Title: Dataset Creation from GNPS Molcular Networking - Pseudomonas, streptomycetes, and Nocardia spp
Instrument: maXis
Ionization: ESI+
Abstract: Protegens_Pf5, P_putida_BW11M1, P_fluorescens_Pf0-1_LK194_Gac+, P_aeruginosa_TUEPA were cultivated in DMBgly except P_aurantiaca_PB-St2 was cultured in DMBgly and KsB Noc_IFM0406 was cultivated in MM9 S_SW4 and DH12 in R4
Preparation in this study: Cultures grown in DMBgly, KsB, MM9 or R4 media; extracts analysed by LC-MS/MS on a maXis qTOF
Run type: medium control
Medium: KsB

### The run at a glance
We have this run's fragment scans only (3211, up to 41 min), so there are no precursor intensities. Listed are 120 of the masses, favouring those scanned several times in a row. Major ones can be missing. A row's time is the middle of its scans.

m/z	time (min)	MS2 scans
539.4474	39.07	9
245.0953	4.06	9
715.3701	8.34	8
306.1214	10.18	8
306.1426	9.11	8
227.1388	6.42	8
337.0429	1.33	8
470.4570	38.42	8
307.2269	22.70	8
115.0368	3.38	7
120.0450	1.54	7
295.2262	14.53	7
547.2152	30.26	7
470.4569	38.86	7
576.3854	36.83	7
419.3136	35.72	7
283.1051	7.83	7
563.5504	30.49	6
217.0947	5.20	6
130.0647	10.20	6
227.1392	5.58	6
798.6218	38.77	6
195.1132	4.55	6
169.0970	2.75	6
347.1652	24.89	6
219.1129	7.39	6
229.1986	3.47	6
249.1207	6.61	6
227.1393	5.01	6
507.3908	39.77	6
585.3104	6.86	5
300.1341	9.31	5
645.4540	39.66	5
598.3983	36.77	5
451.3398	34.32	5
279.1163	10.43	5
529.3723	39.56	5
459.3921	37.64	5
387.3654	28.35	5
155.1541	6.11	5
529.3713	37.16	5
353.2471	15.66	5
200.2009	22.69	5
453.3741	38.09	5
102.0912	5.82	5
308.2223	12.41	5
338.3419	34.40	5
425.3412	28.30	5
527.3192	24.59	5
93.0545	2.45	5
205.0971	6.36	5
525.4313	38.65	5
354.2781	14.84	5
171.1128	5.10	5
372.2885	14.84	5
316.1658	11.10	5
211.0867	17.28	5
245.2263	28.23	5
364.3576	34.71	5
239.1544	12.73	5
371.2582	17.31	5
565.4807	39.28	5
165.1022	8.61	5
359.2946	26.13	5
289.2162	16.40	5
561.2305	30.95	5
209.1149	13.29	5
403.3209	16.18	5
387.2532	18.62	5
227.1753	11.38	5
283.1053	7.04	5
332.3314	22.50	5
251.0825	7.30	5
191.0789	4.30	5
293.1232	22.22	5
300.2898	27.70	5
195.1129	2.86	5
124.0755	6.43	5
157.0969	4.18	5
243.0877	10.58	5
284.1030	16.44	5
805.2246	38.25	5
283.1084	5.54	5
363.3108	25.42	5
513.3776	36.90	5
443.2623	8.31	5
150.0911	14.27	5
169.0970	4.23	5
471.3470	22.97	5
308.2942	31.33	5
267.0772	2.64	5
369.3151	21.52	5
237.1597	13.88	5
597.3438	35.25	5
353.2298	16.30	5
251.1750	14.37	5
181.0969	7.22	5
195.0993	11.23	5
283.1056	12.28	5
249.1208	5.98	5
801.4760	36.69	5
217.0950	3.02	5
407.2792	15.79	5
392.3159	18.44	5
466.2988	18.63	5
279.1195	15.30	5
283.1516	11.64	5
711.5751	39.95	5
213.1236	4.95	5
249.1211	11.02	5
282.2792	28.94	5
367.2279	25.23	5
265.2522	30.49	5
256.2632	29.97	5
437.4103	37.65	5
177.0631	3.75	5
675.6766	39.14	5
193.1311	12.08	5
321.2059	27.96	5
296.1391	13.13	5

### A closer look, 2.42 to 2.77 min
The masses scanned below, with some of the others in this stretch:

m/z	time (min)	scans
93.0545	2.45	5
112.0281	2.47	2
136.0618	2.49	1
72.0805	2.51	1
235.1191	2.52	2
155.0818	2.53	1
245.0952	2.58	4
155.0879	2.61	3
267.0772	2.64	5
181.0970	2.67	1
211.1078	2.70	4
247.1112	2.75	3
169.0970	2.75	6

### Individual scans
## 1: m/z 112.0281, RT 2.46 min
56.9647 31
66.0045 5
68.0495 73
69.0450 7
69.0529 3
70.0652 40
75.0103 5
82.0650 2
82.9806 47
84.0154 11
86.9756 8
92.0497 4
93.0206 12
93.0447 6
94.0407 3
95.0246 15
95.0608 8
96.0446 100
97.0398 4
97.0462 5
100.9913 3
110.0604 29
Small ions: 95.0246 C4H3N2O+.

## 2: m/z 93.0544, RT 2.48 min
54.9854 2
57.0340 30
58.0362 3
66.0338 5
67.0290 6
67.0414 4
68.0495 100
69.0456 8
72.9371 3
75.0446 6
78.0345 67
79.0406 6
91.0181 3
Ion formula C3H9O3+; adduct and structure open. Much of the strong signal is not assigned to this ion.

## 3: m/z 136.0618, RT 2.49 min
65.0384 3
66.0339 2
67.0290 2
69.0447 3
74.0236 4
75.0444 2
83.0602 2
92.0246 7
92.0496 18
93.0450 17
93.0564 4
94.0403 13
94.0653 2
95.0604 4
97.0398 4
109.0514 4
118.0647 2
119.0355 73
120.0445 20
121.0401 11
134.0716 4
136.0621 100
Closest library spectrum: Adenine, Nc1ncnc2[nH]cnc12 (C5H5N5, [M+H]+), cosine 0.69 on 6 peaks; too weak to name it. Candidate ion formulas, none certain: C5H6N5+ 0.90. The first would be C5H5N5 as [M+H]+. Under C5H6N5+: assigned ions: 119.0355 C5H3N4+, 109.0514 C4H5N4+, 94.0403 C4H4N3+, 92.0246 C4H2N3+. Precursor loses NH3 to 119.0355.

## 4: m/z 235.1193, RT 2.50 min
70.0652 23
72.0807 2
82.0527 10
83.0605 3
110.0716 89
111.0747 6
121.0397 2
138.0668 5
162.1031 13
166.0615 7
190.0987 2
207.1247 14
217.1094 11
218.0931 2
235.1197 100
Ion formula C11H15N4O2+; adduct and structure open. (p = 1.00). Likely class: Carboxylic acids and derivatives.
Peak formulas, by exact mass:
  70.0652: C4H8N+ (loss of C7H7N3O2)
  110.0716: C5H8N3+ (loss of C6H7NO2)
  138.0668: C6H8N3O+ (loss of C5H7NO)
  162.1031: C9H12N3+ (loss of C2H3NO2)
  166.0615: C7H8N3O2+ (loss of C4H7N)
  207.1247: C10H15N4O+ (loss of CO)
  217.1094: C11H13N4O+ (loss of H2O)
  235.1197: C11H15N4O2+ (precursor)

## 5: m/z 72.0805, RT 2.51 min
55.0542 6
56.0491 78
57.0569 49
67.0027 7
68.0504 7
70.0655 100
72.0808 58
Ion formula C4H10N+; adduct and structure open. (p = 1.00).
Peak formulas, by exact mass:
  55.0542: C4H7+ (loss of NH3)
  56.0491: C3H6N+ (loss of CH4)
  72.0808: C4H10N+ (precursor)

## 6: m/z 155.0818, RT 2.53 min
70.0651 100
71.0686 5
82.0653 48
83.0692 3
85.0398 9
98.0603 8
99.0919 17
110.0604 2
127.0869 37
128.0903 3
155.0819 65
[M+H]+ of C7H10N2O2; probably Cyclo-prolylglycine, O=C1NCC(=O)N2CCCC12 or a near isomer. (p = 0.74). Likely class: Carboxylic acids and derivatives.
Peak formulas, by exact mass:
  70.0651: C4H8N+ (loss of C3H3NO2)
  82.0653: C5H8N+ (loss of C2H3NO2)
  85.0398: C3H5N2O+ (loss of C4H6O)
  98.0603: C5H8NO+ (loss of C2H3NO)
  99.0919: C5H11N2+ (loss of C2O2)
  127.0869: C6H11N2O+ (loss of CO)
  155.0819: C7H11N2O2+ (precursor)
Structure candidates for C7H10N2O2 [M+H]+, most likely first:
  Cyclo-prolylglycine, O=C1NCC(=O)N2CCCC12: 0.45
  not listed: 0.55

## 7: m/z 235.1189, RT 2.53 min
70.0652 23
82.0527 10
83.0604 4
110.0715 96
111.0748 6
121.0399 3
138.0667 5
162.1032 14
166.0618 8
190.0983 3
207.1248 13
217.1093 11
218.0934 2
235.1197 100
Ion formula C11H15N4O2+; adduct and structure open. (p = 1.00). Likely class: Carboxylic acids and derivatives.
Peak formulas, by exact mass:
  70.0652: C4H8N+ (loss of C7H7N3O2)
  110.0715: C5H8N3+ (loss of C6H7NO2)
  138.0667: C6H8N3O+ (loss of C5H7NO)
  162.1032: C9H12N3+ (loss of C2H3NO2)
  166.0618: C7H8N3O2+ (loss of C4H7N)
  207.1248: C10H15N4O+ (loss of CO)
  217.1093: C11H13N4O+ (loss of H2O)
  235.1197: C11H15N4O2+ (precursor)

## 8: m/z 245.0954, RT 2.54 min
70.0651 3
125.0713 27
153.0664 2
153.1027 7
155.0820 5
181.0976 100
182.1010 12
Ion C10H17N2O3S+, likely [M+H]+ of C10H16N2O3S; structure open. (p = 1.00). Likely class: Carboxylic acids and derivatives.
Peak formulas, by exact mass:
  125.0713: C6H9N2O+ (loss of C4H8O2S)
  153.1027: C8H13N2O+ (loss of C2H4O2S)
  155.0820: C7H11N2O2+ (loss of C3H6OS)
  181.0976: C9H13N2O2+ (loss of CH4OS)
Structure candidates for C10H16N2O3S [M+H]+, most likely first:
  Cyclo(L-Pro-OMet), C[S+]([O-])CCC1NC(=O)C2CCCN2C1=O: 0.37
  not listed: 0.63

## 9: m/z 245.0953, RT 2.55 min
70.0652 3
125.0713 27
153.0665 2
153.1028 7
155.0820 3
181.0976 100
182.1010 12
Ion C10H17N2O3S+, likely [M+H]+ of C10H16N2O3S; structure open. (p = 1.00).
Peak formulas, by exact mass:
  125.0713: C6H9N2O+ (loss of C4H8O2S)
  153.1028: C8H13N2O+ (loss of C2H4O2S)
  181.0976: C9H13N2O2+ (loss of CH4OS)
Structure candidates for C10H16N2O3S [M+H]+, most likely first:
  Cyclo(L-Pro-OMet), C[S+]([O-])CCC1NC(=O)C2CCCN2C1=O: 0.37
  not listed: 0.63

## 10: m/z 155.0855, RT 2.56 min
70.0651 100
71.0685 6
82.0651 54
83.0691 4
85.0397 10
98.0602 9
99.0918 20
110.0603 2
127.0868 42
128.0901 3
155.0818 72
No confident match or formula.

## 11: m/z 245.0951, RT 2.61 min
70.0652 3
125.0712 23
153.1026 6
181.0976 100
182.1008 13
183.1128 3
Ion C10H17N2O3S+, likely [M+H]+ of C10H16N2O3S; structure open. (p = 1.00). Likely class: Carboxylic acids and derivatives.
Peak formulas, by exact mass:
  125.0712: C6H9N2O+ (loss of C4H8O2S)
  153.1026: C8H13N2O+ (loss of C2H4O2S)
  181.0976: C9H13N2O2+ (loss of CH4OS)
Structure candidates for C10H16N2O3S [M+H]+, most likely first:
  Cyclo(L-Pro-OMet), C[S+]([O-])CCC1NC(=O)C2CCCN2C1=O: 0.37
  not listed: 0.63

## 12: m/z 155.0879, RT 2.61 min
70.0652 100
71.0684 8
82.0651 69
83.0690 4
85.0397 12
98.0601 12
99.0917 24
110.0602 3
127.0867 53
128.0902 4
Not annotated.

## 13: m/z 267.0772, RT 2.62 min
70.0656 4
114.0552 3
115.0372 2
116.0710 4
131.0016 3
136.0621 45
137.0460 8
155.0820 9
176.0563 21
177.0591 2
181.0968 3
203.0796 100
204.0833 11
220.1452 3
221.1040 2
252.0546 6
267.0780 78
Comes out with scan 8, and together they fit one molecule, C10H16N2O3S, as [M+H]+ there and [M+Na]+ here. So this ion is probably C10H16N2NaO3S+.
Peak formulas, by exact mass:
  70.0656: C4H8N+ (loss of C6H8NNaO3S)
  116.0710: C5H10NO2+ (loss of C5H6NNaOS)
  155.0820: C7H11N2O2+ (loss of C3H5NaOS)
  176.0563: C7H9N2NaO2+•
  203.0796: C9H12N2NaO2+ (loss of CH4OS)
  267.0780: C10H16N2NaO3S+ (precursor)
Structure candidates for C10H16N2O3S [M+Na]+, most likely first:
  Cyclo(L-Pro-OMet), C[S+]([O-])CCC1NC(=O)C2CCCN2C1=O: 0.50
  not listed: 0.50

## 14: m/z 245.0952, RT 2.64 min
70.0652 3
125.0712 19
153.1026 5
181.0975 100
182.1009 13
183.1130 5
Ion C10H17N2O3S+, likely [M+H]+ of C10H16N2O3S; structure open. (p = 1.00).
Peak formulas, by exact mass:
  125.0712: C6H9N2O+ (loss of C4H8O2S)
  153.1026: C8H13N2O+ (loss of C2H4O2S)
  181.0975: C9H13N2O2+ (loss of CH4OS)
  183.1130: C9H15N2O2+ (loss of CH2OS)
Structure candidates for C10H16N2O3S [M+H]+, most likely first:
  Cyclo(L-Pro-OMet), C[S+]([O-])CCC1NC(=O)C2CCCN2C1=O: 0.37
  not listed: 0.63

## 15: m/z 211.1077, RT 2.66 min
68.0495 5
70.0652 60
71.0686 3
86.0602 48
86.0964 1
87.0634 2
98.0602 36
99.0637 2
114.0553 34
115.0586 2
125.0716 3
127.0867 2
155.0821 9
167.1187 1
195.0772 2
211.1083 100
Ion C10H15N2O3+, likely [M+H]+ of C10H14N2O3; structure open. (p = 0.94). Likely class: Carboxylic acids and derivatives.
Peak formulas, by exact mass:
  68.0495: C4H6N+ (loss of C6H9NO3)
  70.0652: C4H8N+ (loss of C6H7NO3)
  86.0602: C4H8NO+ (loss of C6H7NO2)
  98.0602: C5H8NO+ (loss of C5H7NO2)
  114.0553: C5H8NO2+ (loss of C5H7NO)
  125.0716: C6H9N2O+ (loss of C4H6O2)
  155.0821: C7H11N2O2+ (loss of C3H4O)
  211.1083: C10H15N2O3+ (precursor)
Structure candidates for C10H14N2O3 [M+H]+, most likely first:
  Cyclic-Pro-hyp, O=C1C2CC(O)CN2C(=O)C2CCCN12: 0.35
  not listed: 0.65

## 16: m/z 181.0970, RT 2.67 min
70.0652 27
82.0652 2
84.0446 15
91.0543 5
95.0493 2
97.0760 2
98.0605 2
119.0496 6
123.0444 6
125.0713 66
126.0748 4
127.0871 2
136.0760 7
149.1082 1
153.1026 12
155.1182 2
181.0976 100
Ion formula C9H13N2O2+; adduct and structure open. (p = 1.00).
Peak formulas, by exact mass:
  70.0652: C4H8N+ (loss of C5H5NO2)
  84.0446: C4H6NO+ (loss of C5H7NO)
  91.0543: C7H7+ (loss of C2H6N2O2)
  119.0496: C8H7O+ (loss of CH6N2O)
  123.0444: C7H7O2+ (loss of C2H6N2)
  125.0713: C6H9N2O+ (loss of C3H4O)
  136.0760: C8H10NO+ (loss of CH3NO)
  153.1026: C8H13N2O+ (loss of CO)
  181.0976: C9H13N2O2+ (precursor)

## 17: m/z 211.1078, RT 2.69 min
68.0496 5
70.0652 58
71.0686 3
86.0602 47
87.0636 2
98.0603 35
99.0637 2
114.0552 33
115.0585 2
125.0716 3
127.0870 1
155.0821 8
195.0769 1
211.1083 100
Ion C10H15N2O3+, likely [M+H]+ of C10H14N2O3; structure open. (p = 0.94). Likely class: Carboxylic acids and derivatives.
Peak formulas, by exact mass:
  68.0496: C4H6N+ (loss of C6H9NO3)
  70.0652: C4H8N+ (loss of C6H7NO3)
  86.0602: C4H8NO+ (loss of C6H7NO2)
  98.0603: C5H8NO+ (loss of C5H7NO2)
  114.0552: C5H8NO2+ (loss of C5H7NO)
  125.0716: C6H9N2O+ (loss of C4H6O2)
  155.0821: C7H11N2O2+ (loss of C3H4O)
  211.1083: C10H15N2O3+ (precursor)
Structure candidates for C10H14N2O3 [M+H]+, most likely first:
  Cyclic-Pro-hyp, O=C1C2CC(O)CN2C(=O)C2CCCN12: 0.35
  not listed: 0.65

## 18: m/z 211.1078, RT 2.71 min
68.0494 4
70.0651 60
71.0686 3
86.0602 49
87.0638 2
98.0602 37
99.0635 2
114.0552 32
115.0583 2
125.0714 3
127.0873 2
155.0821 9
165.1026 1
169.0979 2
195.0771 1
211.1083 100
Ion C10H15N2O3+, likely [M+H]+ of C10H14N2O3; structure open. (p = 0.94). Likely class: Carboxylic acids and derivatives.
Peak formulas, by exact mass:
  68.0494: C4H6N+ (loss of C6H9NO3)
  70.0651: C4H8N+ (loss of C6H7NO3)
  86.0602: C4H8NO+ (loss of C6H7NO2)
  98.0602: C5H8NO+ (loss of C5H7NO2)
  114.0552: C5H8NO2+ (loss of C5H7NO)
  125.0714: C6H9N2O+ (loss of C4H6O2)
  155.0821: C7H11N2O2+ (loss of C3H4O)
  211.1083: C10H15N2O3+ (precursor)
Structure candidates for C10H14N2O3 [M+H]+, most likely first:
  Cyclic-Pro-hyp, O=C1C2CC(O)CN2C(=O)C2CCCN12: 0.35
  not listed: 0.65

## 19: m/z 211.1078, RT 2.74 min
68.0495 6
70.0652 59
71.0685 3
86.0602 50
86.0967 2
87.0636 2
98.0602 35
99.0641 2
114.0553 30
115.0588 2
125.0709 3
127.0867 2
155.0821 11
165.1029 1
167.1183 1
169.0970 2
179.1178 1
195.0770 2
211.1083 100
Ion C10H15N2O3+, likely [M+H]+ of C10H14N2O3; structure open. (p = 0.94). Likely class: Carboxylic acids and derivatives.
Peak formulas, by exact mass:
  68.0495: C4H6N+ (loss of C6H9NO3)
  70.0652: C4H8N+ (loss of C6H7NO3)
  86.0602: C4H8NO+ (loss of C6H7NO2)
  98.0602: C5H8NO+ (loss of C5H7NO2)
  114.0553: C5H8NO2+ (loss of C5H7NO)
  125.0709: C6H9N2O+ (loss of C4H6O2)
  155.0821: C7H11N2O2+ (loss of C3H4O)
  211.1083: C10H15N2O3+ (precursor)
Structure candidates for C10H14N2O3 [M+H]+, most likely first:
  Cyclic-Pro-hyp, O=C1C2CC(O)CN2C(=O)C2CCCN12: 0.35
  not listed: 0.65

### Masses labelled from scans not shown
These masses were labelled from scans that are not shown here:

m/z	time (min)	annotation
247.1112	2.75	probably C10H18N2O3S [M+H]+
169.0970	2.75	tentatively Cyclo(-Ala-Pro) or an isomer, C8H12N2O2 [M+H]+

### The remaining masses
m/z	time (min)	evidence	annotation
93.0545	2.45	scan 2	probably C3H9O3+ (the spectrum may be mixed)
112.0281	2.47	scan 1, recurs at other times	unknown (perhaps background, or a peak's tail)
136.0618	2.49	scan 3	unknown
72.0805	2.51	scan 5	C4H10N+
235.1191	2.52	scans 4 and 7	C11H15N4O2+
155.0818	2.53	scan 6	likely Cyclo-prolylglycine or an isomer, C7H10N2O2 [M+H]+
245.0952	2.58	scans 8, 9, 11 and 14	probably C10H16N2O3S [M+H]+
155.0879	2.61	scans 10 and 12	unknown
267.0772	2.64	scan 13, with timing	probably [M+Na]+ of the molecule that gives 245.0952 (C10H16N2O3S)
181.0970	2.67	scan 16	C9H13N2O2+
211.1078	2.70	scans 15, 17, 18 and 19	probably C10H14N2O3 [M+H]+

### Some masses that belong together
- At 2.58 min, 2 masses probably come from one molecule, C10H16N2O3S: 245.0952 [M+H]+ and 267.0772 [M+Na]+.